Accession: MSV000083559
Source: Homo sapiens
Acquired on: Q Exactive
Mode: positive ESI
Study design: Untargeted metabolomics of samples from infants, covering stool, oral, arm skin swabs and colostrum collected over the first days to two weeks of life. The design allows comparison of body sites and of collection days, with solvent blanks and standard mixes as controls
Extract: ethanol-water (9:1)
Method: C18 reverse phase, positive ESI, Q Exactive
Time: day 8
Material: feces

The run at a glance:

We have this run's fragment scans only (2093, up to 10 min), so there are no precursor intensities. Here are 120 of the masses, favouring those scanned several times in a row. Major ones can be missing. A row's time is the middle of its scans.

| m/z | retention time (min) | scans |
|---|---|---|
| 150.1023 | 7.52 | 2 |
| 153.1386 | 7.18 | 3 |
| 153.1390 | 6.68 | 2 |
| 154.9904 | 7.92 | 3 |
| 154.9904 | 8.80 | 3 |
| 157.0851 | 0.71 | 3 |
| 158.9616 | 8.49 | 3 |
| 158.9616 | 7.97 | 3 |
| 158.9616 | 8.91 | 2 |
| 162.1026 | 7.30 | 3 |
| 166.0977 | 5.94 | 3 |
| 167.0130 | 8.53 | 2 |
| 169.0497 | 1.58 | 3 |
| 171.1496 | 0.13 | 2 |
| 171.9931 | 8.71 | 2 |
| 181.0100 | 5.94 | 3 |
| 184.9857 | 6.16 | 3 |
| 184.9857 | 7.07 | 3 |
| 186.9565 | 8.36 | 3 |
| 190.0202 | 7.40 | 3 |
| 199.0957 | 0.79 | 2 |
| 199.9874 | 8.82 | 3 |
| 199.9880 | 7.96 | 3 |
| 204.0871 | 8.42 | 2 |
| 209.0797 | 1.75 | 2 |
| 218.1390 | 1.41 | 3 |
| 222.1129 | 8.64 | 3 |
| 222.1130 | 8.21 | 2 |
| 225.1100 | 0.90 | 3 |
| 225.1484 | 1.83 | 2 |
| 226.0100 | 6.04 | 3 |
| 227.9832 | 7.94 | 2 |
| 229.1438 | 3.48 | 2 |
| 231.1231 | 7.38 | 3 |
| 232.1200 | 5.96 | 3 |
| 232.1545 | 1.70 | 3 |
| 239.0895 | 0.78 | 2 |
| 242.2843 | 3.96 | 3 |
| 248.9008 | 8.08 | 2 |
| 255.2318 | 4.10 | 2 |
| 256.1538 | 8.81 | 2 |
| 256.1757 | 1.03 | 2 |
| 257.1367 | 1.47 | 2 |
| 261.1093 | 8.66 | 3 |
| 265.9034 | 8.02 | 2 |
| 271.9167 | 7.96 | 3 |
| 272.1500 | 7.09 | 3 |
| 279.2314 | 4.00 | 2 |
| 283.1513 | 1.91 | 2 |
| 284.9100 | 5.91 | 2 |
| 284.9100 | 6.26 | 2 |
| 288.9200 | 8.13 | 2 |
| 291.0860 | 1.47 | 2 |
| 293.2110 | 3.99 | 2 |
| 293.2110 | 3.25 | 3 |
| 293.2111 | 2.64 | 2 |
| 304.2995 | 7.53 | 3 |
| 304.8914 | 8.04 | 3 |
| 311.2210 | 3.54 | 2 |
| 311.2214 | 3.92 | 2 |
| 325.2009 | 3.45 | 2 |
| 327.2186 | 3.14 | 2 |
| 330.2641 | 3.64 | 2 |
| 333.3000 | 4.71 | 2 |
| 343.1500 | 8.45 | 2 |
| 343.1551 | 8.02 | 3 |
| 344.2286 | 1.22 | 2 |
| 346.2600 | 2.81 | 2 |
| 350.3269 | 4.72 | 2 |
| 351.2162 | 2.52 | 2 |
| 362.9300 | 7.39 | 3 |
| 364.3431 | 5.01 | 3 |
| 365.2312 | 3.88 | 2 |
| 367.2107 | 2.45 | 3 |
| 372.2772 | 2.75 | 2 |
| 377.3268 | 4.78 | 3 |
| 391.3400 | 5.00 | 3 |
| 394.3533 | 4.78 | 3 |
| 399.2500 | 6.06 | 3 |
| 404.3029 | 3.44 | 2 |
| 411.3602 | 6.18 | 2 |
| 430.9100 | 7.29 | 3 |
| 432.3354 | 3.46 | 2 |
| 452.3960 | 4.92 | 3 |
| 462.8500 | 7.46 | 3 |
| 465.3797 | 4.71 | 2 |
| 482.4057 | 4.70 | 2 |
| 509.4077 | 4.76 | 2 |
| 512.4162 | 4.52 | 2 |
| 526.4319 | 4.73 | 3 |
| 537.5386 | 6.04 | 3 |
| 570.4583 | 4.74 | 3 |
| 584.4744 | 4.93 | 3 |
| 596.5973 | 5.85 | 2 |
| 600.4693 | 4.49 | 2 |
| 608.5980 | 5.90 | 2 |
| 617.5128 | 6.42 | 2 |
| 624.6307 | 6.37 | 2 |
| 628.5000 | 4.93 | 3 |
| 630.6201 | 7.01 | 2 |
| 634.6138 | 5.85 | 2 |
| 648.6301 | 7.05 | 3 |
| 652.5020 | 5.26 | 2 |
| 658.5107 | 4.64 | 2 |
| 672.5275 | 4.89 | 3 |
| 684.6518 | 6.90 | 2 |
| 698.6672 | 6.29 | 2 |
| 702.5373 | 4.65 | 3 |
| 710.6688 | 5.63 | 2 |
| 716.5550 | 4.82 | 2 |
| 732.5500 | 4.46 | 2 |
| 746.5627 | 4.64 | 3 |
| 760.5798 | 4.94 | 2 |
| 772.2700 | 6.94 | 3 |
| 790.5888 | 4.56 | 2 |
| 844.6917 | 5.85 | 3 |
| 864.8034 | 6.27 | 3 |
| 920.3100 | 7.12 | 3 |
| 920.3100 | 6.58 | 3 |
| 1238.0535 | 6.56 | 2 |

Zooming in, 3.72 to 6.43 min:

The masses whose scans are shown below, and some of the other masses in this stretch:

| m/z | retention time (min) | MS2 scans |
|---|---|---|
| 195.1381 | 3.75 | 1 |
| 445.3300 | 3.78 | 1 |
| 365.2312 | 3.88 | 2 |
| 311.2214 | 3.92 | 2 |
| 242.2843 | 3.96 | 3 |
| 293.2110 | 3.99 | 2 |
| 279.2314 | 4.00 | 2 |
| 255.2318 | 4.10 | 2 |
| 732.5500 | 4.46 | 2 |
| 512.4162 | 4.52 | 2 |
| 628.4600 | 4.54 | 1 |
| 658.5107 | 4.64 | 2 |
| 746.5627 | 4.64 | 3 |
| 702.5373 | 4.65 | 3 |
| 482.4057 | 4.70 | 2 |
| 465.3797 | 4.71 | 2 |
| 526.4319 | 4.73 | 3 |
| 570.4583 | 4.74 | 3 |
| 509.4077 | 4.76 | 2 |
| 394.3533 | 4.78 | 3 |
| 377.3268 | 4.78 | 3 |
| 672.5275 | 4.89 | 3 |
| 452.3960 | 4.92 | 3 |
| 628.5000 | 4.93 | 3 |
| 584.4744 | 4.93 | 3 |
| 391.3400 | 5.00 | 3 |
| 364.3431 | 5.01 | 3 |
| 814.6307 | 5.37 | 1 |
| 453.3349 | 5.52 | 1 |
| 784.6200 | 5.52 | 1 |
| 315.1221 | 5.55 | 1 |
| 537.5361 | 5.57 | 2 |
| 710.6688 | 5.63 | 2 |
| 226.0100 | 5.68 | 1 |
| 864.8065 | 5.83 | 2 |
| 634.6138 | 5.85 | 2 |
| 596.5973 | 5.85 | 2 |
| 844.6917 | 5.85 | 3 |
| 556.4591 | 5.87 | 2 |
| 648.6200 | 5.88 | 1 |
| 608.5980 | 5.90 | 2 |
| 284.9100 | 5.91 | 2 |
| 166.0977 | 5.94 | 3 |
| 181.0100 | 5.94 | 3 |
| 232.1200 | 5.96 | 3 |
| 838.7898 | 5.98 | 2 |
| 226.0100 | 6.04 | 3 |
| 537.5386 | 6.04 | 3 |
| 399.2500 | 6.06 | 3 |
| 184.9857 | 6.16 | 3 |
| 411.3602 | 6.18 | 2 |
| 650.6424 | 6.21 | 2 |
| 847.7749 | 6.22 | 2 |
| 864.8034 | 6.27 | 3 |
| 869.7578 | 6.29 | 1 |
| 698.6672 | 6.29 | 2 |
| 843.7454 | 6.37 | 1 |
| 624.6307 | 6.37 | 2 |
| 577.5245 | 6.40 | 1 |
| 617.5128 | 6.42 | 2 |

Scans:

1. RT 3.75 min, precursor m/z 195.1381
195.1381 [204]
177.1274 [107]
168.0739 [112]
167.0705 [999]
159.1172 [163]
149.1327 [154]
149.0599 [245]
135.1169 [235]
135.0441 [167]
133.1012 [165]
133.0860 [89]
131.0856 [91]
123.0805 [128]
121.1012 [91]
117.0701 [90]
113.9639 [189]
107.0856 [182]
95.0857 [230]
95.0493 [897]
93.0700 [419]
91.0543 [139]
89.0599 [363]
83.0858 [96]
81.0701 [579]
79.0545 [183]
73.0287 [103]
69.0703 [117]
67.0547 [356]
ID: The ion is C12H19O2+. Estimated probability 1.00.
Peak assignments: 195.1381: C12H19O2+ precursor | 177.1274: C12H17O+ | 159.1172: C12H15+ | 149.1327: C11H17+ | 135.1169: C10H15+ | 133.1012: C10H13+ | 131.0856: C10H11+ | 123.0805: C8H11O+ | 121.1012: C9H13+ | 117.0701: C9H9+ | 107.0856: C8H11+ | 95.0857: C7H11+ | 95.0493: C6H7O+ | 93.0700: C7H9+ | 91.0543: C7H7+ | 83.0858: C6H11+ | 81.0701: C6H9+ | 79.0545: C6H7+ | 73.0287: C3H5O2+ | 69.0703: C5H9+ | 67.0547: C5H7+

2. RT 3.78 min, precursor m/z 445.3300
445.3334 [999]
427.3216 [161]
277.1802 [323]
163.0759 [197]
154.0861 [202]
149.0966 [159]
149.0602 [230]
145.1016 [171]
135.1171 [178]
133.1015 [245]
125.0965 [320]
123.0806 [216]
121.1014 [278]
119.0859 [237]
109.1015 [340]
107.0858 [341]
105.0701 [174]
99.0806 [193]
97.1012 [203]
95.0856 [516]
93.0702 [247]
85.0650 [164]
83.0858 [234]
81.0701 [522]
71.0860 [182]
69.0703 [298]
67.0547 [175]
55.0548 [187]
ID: Best ion formula, uncertain: C28H45O4+. Estimated probability 0.72.
Peak assignments: 445.3334: C28H45O4+ precursor | 427.3216: C28H43O3+ | 277.1802: C17H25O3+ | 163.0759: C10H11O2+ | 149.0966: C10H13O+ | 149.0602: C9H9O2+ | 145.1016: C11H13+ | 135.1171: C10H15+ | 133.1015: C10H13+ | 125.0965: C8H13O+ | 123.0806: C8H11O+ | 121.1014: C9H13+ | 119.0859: C9H11+ | 109.1015: C8H13+ | 107.0858: C8H11+ | 105.0701: C8H9+ | 99.0806: C6H11O+ | 97.1012: C7H13+ | 95.0856: C7H11+ | 93.0702: C7H9+ | 85.0650: C5H9O+ | 83.0858: C6H11+ | 81.0701: C6H9+ | 71.0860: C5H11+ | 69.0703: C5H9+ | 67.0547: C5H7+ | 55.0548: C4H7+

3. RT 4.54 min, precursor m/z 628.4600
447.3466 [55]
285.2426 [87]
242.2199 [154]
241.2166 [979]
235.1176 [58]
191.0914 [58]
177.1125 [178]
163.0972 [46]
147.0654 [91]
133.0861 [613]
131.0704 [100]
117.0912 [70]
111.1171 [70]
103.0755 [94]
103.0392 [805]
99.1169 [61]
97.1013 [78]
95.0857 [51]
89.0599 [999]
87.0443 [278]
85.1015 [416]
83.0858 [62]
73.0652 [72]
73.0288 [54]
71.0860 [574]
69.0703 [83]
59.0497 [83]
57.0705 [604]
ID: Level 3: related to the [M+NH4]+ ion of Polidocanol, CCCCCCCCCCCCOCCOCCOCCOCCOCCOCCOCCOCCOCCO, with +CO (+27.9949 Da). (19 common, 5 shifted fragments) So [M+NH4]+ of C31H62O11. Treat the relationship as a lead only.
Peak assignments: 285.2426: C17H33O3+ | 241.2166: C15H29O2+ | 177.1125: C8H17O4+ | 163.0972: C7H15O4+ | 133.0861: C6H13O3+ | 131.0704: C6H11O3+ | 117.0912: C6H13O2+ | 111.1171: C8H15+ | 99.1169: C7H15+ | 97.1013: C7H13+ | 89.0599: C4H9O2+ | 87.0443: C4H7O2+ | 85.1015: C6H13+ | 83.0858: C6H11+ | 73.0652: C4H9O+ | 73.0288: C3H5O2+ | 71.0860: C5H11+ | 69.0703: C5H9+ | 57.0705: C4H9+

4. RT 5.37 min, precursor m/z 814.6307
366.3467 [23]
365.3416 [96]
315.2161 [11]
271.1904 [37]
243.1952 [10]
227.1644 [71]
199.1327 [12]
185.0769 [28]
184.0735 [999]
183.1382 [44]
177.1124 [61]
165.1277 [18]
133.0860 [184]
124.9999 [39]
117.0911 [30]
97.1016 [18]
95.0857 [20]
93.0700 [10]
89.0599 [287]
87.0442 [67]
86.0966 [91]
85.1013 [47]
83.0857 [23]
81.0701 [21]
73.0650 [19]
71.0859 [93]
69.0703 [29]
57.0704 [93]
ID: PC 38:2, C46H88NO8P, [M+H]+; phosphatidylcholine by its class-specific fragments.
Peak assignments: 365.3416: C24H45O2+ | 227.1644: C13H23O3+ | 184.0735: C5H15NO4P+ | 183.1382: C11H19O2+ | 87.0442: C4H7O2+ | 86.0966: C5H12N+ | 85.1013: C6H13+ | 71.0859: C5H11+ | 57.0704: C4H9+

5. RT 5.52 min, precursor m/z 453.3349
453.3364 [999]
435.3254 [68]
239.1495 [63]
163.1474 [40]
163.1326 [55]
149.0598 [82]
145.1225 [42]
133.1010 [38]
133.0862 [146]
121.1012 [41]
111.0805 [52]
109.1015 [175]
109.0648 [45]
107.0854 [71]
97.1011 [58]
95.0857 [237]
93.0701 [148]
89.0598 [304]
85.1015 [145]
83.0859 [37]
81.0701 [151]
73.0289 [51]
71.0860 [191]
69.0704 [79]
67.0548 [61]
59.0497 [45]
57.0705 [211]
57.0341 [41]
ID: Best ion formula, uncertain: C30H45O3+. A better scan would help confirm this. Estimated probability 0.88.
Peak assignments: 453.3364: C30H45O3+ precursor | 435.3254: C30H43O2+ | 163.1474: C12H19+ | 163.1326: C8H19O3+ | 149.0598: C9H9O2+ | 145.1225: C8H17O2+ | 133.1010: C10H13+ | 121.1012: C9H13+ | 111.0805: C7H11O+ | 109.1015: C8H13+ | 109.0648: C7H9O+ | 107.0854: C8H11+ | 97.1011: C7H13+ | 95.0857: C7H11+ | 93.0701: C7H9+ | 85.1015: C6H13+ | 83.0859: C6H11+ | 81.0701: C6H9+ | 73.0289: C3H5O2+ | 71.0860: C5H11+ | 69.0704: C5H9+ | 67.0548: C5H7+ | 59.0497: C3H7O+ | 57.0705: C4H9+ | 57.0341: C3H5O+

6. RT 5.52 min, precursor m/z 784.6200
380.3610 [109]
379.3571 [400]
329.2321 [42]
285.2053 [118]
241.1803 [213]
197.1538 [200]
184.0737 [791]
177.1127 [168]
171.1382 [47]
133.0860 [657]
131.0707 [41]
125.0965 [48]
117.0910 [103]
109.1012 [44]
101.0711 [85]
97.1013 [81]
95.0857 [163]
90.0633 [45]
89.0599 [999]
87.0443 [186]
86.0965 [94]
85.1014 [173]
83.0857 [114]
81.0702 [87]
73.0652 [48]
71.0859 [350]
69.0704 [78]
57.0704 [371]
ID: Level 4: C45H87NO7P+.
Peak assignments: 379.3571: C25H47O2+ | 285.2053: C16H29O4+ | 241.1803: C14H25O3+ | 197.1538: C12H21O2+ | 184.0737: C5H15NO4P+ | 171.1382: C10H19O2+ | 131.0707: C6H11O3+ | 125.0965: C8H13O+ | 117.0910: C6H13O2+ | 109.1012: C8H13+ | 97.1013: C7H13+ | 95.0857: C7H11+ | 87.0443: C4H7O2+ | 86.0965: C5H12N+ | 85.1014: C6H13+ | 83.0857: C6H11+ | 81.0702: C6H9+ | 73.0652: C4H9O+ | 71.0859: C5H11+ | 69.0704: C5H9+ | 57.0704: C4H9+

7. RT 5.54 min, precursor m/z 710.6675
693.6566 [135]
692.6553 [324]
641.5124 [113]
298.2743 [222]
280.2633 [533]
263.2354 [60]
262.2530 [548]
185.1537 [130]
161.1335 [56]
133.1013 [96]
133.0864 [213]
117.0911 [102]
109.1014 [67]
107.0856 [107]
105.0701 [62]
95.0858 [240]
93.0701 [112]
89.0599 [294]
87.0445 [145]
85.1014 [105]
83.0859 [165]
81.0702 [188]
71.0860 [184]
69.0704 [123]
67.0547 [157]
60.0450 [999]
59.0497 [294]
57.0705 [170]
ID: C44H88NO5+; most likely C44H87NO5 as [M+H]+. No structure assigned. Estimated probability 0.85.
Peak assignments: 692.6553: C44H86NO4+ | 298.2743: C18H36NO2+ | 280.2633: C18H34NO+ | 262.2530: C18H32N+ | 185.1537: C11H21O2+ | 161.1335: C12H17+ | 133.1013: C10H13+ | 117.0911: C6H13O2+ | 109.1014: C8H13+ | 107.0856: C8H11+ | 105.0701: C8H9+ | 95.0858: C7H11+ | 93.0701: C7H9+ | 87.0445: C4H7O2+ | 85.1014: C6H13+ | 83.0859: C6H11+ | 81.0702: C6H9+ | 71.0860: C5H11+ | 69.0704: C5H9+ | 67.0547: C5H7+ | 60.0450: C2H6NO+ | 59.0497: C3H7O+ | 57.0705: C4H9+

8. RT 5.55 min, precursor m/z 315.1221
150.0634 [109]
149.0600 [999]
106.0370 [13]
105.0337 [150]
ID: Likely Diethylene glycol dibenzoate, O=C(OCCOCCOC(=O)c1ccccc1)c1ccccc1 (C18H18O5, [M+H]+). Estimated probability 0.84.
Structure candidates for C18H18O5 [M+H]+, most likely first: Diethylene glycol dibenzoate, O=C(OCCOCCOC(=O)c1ccccc1)c1ccccc1: 84% | something else: 16%
Peak assignments: 149.0600: C9H9O2+ | 105.0337: C7H5O+ benzoyl

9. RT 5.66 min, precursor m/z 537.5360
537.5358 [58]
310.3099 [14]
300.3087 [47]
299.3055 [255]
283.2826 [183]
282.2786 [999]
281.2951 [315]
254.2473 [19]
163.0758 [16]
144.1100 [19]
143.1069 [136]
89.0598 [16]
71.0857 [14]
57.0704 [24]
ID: Tentatively N-[2-(hexadecanoylamino)ethyl]hexadecanamide, CCCCCCCCCCCCCCCC(=O)NCCNC(=O)CCCCCCCCCCCCCCC or a related isomer (C34H68N2O2, [M+H]+). Estimated probability 0.68. Class: Fatty Acyls.
Peak assignments: 537.5358: C34H69N2O2+ precursor | 299.3055: C18H39N2O+ | 282.2786: C18H36NO+ | 281.2951: C18H37N2+ | 143.1069: C8H15O2+

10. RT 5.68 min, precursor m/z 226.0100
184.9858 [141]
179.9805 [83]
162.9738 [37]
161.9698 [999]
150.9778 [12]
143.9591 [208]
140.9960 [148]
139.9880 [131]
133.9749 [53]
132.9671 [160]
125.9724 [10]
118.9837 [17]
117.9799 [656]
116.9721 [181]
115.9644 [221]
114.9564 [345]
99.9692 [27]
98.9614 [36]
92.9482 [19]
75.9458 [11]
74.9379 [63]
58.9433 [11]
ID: Reads as inorganic or metal-containing ion. Estimated probability 0.80.

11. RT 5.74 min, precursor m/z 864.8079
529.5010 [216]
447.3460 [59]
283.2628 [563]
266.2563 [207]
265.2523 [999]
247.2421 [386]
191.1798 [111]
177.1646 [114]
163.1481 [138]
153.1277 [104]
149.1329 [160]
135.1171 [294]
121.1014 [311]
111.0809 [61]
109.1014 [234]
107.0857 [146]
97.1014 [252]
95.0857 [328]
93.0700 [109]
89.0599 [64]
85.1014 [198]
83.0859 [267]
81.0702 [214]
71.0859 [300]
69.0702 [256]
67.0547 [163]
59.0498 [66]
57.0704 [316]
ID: Best ion formula, uncertain: C54H106NO6+.
Peak assignments: 447.3460: C28H47O4+ | 283.2628: C18H35O2+ | 265.2523: C18H33O+ | 247.2421: C18H31+ | 191.1798: C14H23+ | 177.1646: C13H21+ | 163.1481: C12H19+ | 153.1277: C10H17O+ | 149.1329: C11H17+ | 135.1171: C10H15+ | 121.1014: C9H13+ | 111.0809: C7H11O+ | 109.1014: C8H13+ | 107.0857: C8H11+ | 97.1014: C7H13+ | 95.0857: C7H11+ | 93.0700: C7H9+ | 85.1014: C6H13+ | 83.0859: C6H11+ | 81.0702: C6H9+ | 71.0859: C5H11+ | 69.0702: C5H9+ | 67.0547: C5H7+ | 59.0498: C3H7O+ | 57.0704: C4H9+

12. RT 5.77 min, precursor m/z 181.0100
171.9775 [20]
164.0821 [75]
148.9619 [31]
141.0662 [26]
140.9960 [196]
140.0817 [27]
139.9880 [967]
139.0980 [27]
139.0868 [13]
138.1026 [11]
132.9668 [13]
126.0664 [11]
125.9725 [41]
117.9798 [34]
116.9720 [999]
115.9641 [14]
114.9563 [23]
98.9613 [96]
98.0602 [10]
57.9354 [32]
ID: Reads as inorganic or metal-containing ion. A better scan would help confirm this. Estimated probability 0.76.

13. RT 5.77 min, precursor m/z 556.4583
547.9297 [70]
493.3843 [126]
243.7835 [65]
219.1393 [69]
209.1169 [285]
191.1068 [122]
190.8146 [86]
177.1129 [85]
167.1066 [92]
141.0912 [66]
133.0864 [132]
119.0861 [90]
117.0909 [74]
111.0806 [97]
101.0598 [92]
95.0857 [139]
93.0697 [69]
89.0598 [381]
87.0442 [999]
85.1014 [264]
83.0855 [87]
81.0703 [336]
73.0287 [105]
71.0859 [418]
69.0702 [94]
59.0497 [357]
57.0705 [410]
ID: C32H62NO6+; most likely C32H58O6 as [M+NH4]+. No structure assigned. A better scan would help confirm this. Estimated probability 0.85.
Peak assignments: 219.1393: C14H19O2+ | 209.1169: C12H17O3+ | 191.1068: C12H15O2+ | 167.1066: C10H15O2+ | 141.0912: C8H13O2+ | 119.0861: C9H11+ | 117.0909: C6H13O2+ | 111.0806: C7H11O+ | 101.0598: C5H9O2+ | 95.0857: C7H11+ | 93.0697: C7H9+ | 87.0442: C4H7O2+ | 85.1014: C6H13+ | 83.0855: C6H11+ | 81.0703: C6H9+ | 73.0287: C3H5O2+ | 71.0859: C5H11+ | 69.0702: C5H9+ | 59.0497: C3H7O+ | 57.0705: C4H9+

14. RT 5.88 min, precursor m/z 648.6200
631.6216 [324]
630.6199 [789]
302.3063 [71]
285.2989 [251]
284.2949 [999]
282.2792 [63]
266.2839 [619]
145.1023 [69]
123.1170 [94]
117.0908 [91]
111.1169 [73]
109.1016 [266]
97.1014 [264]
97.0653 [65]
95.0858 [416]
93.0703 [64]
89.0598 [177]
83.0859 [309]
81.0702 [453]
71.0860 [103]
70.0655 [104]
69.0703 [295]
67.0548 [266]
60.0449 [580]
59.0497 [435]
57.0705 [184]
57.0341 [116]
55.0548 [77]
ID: Small ions: 145.1023 C11H13+, 123.1170 C9H15+, 111.1169 C8H15+, 109.1016 C8H13+, 97.1014 C7H13+, 95.0858 C7H11+, 93.0703 C7H9+, 89.0598 C4H9O2+, 83.0859 C6H11+, 81.0702 C6H9+, 71.0860 C5H11+, 70.0655 C4H8N+, 69.0703 C5H9+, 67.0548 C5H7+, 60.0449 C2H6NO+, 59.0497 C3H7O+, 57.0705 C4H9+, 57.0341 C3H5O+, 55.0548 C4H7+. No formula scored well. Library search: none.

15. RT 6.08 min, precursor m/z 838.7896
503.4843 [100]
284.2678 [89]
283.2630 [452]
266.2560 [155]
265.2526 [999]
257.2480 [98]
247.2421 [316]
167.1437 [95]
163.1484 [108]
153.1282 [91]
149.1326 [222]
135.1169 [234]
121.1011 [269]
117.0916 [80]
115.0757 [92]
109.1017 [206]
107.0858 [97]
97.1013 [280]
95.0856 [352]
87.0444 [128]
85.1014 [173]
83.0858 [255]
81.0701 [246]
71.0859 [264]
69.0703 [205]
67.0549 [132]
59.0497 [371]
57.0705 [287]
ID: Small ions: 163.1484 C12H19+, 153.1282 C10H17O+, 149.1326 C11H17+, 135.1169 C10H15+, 121.1011 C9H13+, 117.0916 C6H13O2+, 109.1017 C8H13+, 107.0858 C8H11+, 97.1013 C7H13+, 95.0856 C7H11+, 87.0444 C4H7O2+, 85.1014 C6H13+, 83.0858 C6H11+, 81.0701 C6H9+, 71.0859 C5H11+, 69.0703 C5H9+, 67.0549 C5H7+, 59.0497 C3H7O+, 57.0705 C4H9+. No formula scored well. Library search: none. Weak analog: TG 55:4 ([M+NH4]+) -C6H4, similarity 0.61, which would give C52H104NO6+.

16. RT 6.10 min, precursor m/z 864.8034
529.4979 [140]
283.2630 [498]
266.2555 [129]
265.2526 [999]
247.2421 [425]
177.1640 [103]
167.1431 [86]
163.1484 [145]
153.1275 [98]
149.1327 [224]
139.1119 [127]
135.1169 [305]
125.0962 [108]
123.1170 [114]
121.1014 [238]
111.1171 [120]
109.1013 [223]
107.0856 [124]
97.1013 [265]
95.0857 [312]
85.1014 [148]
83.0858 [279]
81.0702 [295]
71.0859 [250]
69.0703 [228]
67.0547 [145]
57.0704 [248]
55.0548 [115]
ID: Best ion formula, uncertain: C54H106NO6+.
Peak assignments: 283.2630: C18H35O2+ | 265.2526: C18H33O+ | 247.2421: C18H31+ | 177.1640: C13H21+ | 167.1431: C11H19O+ | 163.1484: C12H19+ | 153.1275: C10H17O+ | 149.1327: C11H17+ | 139.1119: C9H15O+ | 135.1169: C10H15+ | 125.0962: C8H13O+ | 123.1170: C9H15+ | 121.1014: C9H13+ | 111.1171: C8H15+ | 109.1013: C8H13+ | 107.0856: C8H11+ | 97.1013: C7H13+ | 95.0857: C7H11+ | 85.1014: C6H13+ | 83.0858: C6H11+ | 81.0702: C6H9+ | 71.0859: C5H11+ | 69.0703: C5H9+ | 67.0547: C5H7+ | 57.0704: C4H9+ | 55.0548: C4H7+

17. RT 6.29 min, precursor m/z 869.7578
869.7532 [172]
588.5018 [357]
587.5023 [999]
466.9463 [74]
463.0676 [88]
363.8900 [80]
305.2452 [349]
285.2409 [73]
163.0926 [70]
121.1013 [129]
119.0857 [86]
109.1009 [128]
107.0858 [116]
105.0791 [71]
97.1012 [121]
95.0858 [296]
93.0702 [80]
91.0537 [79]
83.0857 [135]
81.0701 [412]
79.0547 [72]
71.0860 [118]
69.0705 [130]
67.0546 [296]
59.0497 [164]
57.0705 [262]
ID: Best ion formula, uncertain: C54H102NaO6+.
Peak assignments: 869.7532: C54H102NaO6+ precursor | 305.2452: C18H34NaO2+ | 285.2409: C17H33O3+ | 121.1013: C9H13+ | 119.0857: C9H11+ | 109.1009: C8H13+ | 107.0858: C8H11+ | 97.1012: C7H13+ | 95.0858: C7H11+ | 93.0702: C7H9+ | 91.0537: C7H7+ | 83.0857: C6H11+ | 81.0701: C6H9+ | 79.0547: C6H7+ | 71.0860: C5H11+ | 69.0705: C5H9+ | 67.0546: C5H7+ | 59.0497: C3H7O+ | 57.0705: C4H9+

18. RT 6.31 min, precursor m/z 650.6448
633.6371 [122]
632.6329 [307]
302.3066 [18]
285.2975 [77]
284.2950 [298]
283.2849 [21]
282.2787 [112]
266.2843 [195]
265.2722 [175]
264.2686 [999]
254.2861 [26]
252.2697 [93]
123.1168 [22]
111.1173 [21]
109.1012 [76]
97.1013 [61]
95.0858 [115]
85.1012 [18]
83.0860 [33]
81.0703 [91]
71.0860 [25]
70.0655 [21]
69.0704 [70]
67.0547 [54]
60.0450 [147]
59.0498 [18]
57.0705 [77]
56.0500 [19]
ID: Lipid: Cer 18:1;O2/24:0 (C42H83NO3, [M+H]+).
Peak assignments: 632.6329: C42H82NO2+ | 284.2950: C18H38NO+ | 282.2787: C18H36NO+ | 266.2843: C18H36N+ | 264.2686: C18H34N+ | 252.2697: C17H34N+ | 109.1012: C8H13+ | 97.1013: C7H13+ | 95.0858: C7H11+ | 81.0703: C6H9+ | 69.0704: C5H9+ | 67.0547: C5H7+ | 60.0450: C2H6NO+ | 57.0705: C4H9+

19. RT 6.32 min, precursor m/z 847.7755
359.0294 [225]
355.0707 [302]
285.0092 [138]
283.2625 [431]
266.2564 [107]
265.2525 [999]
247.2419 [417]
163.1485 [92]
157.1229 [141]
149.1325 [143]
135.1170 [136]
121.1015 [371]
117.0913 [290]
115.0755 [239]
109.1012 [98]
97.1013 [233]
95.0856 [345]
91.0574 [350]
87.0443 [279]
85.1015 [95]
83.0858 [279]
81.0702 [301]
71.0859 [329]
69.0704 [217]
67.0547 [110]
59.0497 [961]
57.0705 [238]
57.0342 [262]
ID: Best ion formula, uncertain: C54H103O6+.
Peak assignments: 283.2625: C18H35O2+ | 265.2525: C18H33O+ | 247.2419: C18H31+ | 163.1485: C12H19+ | 157.1229: C9H17O2+ | 149.1325: C11H17+ | 135.1170: C10H15+ | 121.1015: C9H13+ | 117.0913: C6H13O2+ | 115.0755: C6H11O2+ | 109.1012: C8H13+ | 97.1013: C7H13+ | 95.0856: C7H11+ | 87.0443: C4H7O2+ | 85.1015: C6H13+ | 83.0858: C6H11+ | 81.0702: C6H9+ | 71.0859: C5H11+ | 69.0704: C5H9+ | 67.0547: C5H7+ | 59.0497: C3H7O+ | 57.0705: C4H9+ | 57.0342: C3H5O+

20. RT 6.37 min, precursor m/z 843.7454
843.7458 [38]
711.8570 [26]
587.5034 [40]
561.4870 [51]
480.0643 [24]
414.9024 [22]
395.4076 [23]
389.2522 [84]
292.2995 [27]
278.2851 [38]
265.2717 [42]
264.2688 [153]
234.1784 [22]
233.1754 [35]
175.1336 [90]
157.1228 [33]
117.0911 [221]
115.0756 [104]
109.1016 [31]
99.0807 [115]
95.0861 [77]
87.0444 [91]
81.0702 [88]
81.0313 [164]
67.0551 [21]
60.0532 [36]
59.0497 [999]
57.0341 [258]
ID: Small ions: 95.0861 C7H11+, 87.0444 C4H7O2+, 81.0702 C6H9+, 59.0497 C3H7O+, 57.0341 C3H5O+. No formula scored well. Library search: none.

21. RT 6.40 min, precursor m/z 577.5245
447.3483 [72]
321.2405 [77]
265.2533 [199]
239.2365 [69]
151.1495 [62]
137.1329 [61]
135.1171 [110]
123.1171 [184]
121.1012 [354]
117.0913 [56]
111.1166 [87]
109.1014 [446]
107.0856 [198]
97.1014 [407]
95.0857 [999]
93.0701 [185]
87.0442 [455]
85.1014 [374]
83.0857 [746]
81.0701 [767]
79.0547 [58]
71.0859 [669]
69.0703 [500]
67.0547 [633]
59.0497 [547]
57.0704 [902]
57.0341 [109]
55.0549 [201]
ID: Small ions: 151.1495 C11H19+, 137.1329 C10H17+, 135.1171 C10H15+, 123.1171 C9H15+, 121.1012 C9H13+, 111.1166 C8H15+, 109.1014 C8H13+, 107.0856 C8H11+, 97.1014 C7H13+, 95.0857 C7H11+, 93.0701 C7H9+, 87.0442 C4H7O2+, 85.1014 C6H13+, 83.0857 C6H11+, 81.0701 C6H9+, 79.0547 C6H7+, 71.0859 C5H11+, 69.0703 C5H9+, 67.0547 C5H7+, 59.0497 C3H7O+, 57.0704 C4H9+, 57.0341 C3H5O+, 55.0549 C4H7+. No formula scored well. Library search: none.

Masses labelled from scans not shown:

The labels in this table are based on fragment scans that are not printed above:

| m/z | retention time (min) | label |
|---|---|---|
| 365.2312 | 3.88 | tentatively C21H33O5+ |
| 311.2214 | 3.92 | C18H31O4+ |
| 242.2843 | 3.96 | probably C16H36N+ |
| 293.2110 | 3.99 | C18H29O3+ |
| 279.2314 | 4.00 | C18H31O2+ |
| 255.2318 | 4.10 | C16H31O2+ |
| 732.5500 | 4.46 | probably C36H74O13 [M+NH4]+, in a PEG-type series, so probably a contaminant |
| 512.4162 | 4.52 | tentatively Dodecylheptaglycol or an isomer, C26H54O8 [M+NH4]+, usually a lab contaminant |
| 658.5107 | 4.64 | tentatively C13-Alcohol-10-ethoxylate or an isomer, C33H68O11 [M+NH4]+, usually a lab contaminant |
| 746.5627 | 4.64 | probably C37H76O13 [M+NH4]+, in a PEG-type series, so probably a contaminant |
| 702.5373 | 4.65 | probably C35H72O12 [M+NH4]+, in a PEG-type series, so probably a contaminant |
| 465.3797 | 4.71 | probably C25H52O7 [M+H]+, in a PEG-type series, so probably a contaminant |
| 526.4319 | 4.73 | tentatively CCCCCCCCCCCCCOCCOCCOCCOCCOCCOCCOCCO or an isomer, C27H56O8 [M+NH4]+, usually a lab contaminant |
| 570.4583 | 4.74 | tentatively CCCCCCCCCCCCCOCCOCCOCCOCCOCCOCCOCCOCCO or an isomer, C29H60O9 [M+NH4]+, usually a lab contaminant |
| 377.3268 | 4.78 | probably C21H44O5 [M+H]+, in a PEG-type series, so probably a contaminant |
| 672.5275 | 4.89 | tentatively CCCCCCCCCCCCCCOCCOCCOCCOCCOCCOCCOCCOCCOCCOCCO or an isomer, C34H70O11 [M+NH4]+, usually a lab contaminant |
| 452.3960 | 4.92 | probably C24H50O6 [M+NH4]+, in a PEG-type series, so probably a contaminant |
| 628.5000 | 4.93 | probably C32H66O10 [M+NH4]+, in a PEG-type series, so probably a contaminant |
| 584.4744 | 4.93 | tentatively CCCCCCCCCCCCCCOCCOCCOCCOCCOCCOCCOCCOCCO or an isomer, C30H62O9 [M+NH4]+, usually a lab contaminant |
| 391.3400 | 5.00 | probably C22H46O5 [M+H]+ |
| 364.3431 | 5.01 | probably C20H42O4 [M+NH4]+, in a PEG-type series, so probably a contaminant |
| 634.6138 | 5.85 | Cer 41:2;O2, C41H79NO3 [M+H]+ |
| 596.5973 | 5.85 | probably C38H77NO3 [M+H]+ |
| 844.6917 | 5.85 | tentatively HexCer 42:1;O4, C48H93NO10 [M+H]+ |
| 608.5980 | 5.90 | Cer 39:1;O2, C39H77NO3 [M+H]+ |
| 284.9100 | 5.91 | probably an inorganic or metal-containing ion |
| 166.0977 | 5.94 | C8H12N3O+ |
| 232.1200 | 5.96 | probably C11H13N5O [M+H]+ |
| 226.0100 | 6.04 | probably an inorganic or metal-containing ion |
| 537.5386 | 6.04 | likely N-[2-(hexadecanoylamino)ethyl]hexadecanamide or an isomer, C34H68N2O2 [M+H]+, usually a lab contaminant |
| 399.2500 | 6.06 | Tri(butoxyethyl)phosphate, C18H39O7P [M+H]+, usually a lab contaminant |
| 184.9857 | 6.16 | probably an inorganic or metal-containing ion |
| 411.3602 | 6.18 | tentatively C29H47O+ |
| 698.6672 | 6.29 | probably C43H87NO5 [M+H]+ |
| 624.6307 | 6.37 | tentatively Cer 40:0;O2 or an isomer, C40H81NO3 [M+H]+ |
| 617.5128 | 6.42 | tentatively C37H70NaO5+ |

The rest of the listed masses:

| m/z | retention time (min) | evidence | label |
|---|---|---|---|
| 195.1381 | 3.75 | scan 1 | C12H19O2+ |
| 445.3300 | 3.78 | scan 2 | tentatively C28H45O4+ |
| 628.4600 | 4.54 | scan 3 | probably C31H62O11 [M+NH4]+ |
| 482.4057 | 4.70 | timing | probably [M+NH4]+ of the molecule that gives 465.3797 (C25H52O7), in a PEG-type series, so probably a contaminant |
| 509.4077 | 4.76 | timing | probably [M+H]+ of the molecule that gives 526.4319 (tentatively CCCCCCCCCCCCCOCCOCCOCCOCCOCCOCCOCCO or an isomer), usually a lab contaminant |
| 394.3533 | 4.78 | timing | probably [M+NH4]+ of the molecule that gives 377.3268 (C21H44O5), in a PEG-type series, so probably a contaminant |
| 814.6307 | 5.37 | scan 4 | PC 38:2, C46H88NO8P [M+H]+ |
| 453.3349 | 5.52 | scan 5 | tentatively C30H45O3+ |
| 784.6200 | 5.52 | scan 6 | C45H87NO7P+ |
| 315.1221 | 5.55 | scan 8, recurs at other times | likely Diethylene glycol dibenzoate, C18H18O5 [M+H]+, usually a lab contaminant (perhaps background, or a peak's tail) |
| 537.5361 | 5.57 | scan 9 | tentatively N-[2-(hexadecanoylamino)ethyl]hexadecanamide or an isomer, C34H68N2O2 [M+H]+, usually a lab contaminant |
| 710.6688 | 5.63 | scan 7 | probably C44H87NO5 [M+H]+ |
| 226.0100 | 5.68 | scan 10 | probably an inorganic or metal-containing ion |
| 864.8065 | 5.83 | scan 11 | tentatively C54H106NO6+ |
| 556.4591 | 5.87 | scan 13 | probably C32H58O6 [M+NH4]+ |
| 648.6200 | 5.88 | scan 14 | unknown |
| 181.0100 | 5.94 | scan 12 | probably an inorganic or metal-containing ion |
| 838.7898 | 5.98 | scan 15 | unknown |
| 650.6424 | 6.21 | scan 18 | Cer 18:1;O2/24:0, C42H83NO3 [M+H]+ |
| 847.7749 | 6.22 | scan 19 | tentatively C54H103O6+ |
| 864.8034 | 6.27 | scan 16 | tentatively C54H106NO6+ |
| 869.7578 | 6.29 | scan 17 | tentatively C54H102NaO6+ |
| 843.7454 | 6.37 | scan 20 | unknown |
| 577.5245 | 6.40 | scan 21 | unknown |

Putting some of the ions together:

- At 4.71 min, 2 masses probably come from one molecule, C25H52O7, in a PEG-type series, so probably a contaminant: 465.3797 [M+H]+ and 482.4057 [M+NH4]+.
- At 4.73 min, 2 masses probably come from one molecule, tentatively CCCCCCCCCCCCCOCCOCCOCCOCCOCCOCCOCCO or an isomer (C27H56O8), usually a lab contaminant: 526.4319 [M+NH4]+ and 509.4077 [M+H]+.
- At 4.78 min, 2 masses probably come from one molecule, C21H44O5, in a PEG-type series, so probably a contaminant: 377.3268 [M+H]+ and 394.3533 [M+NH4]+.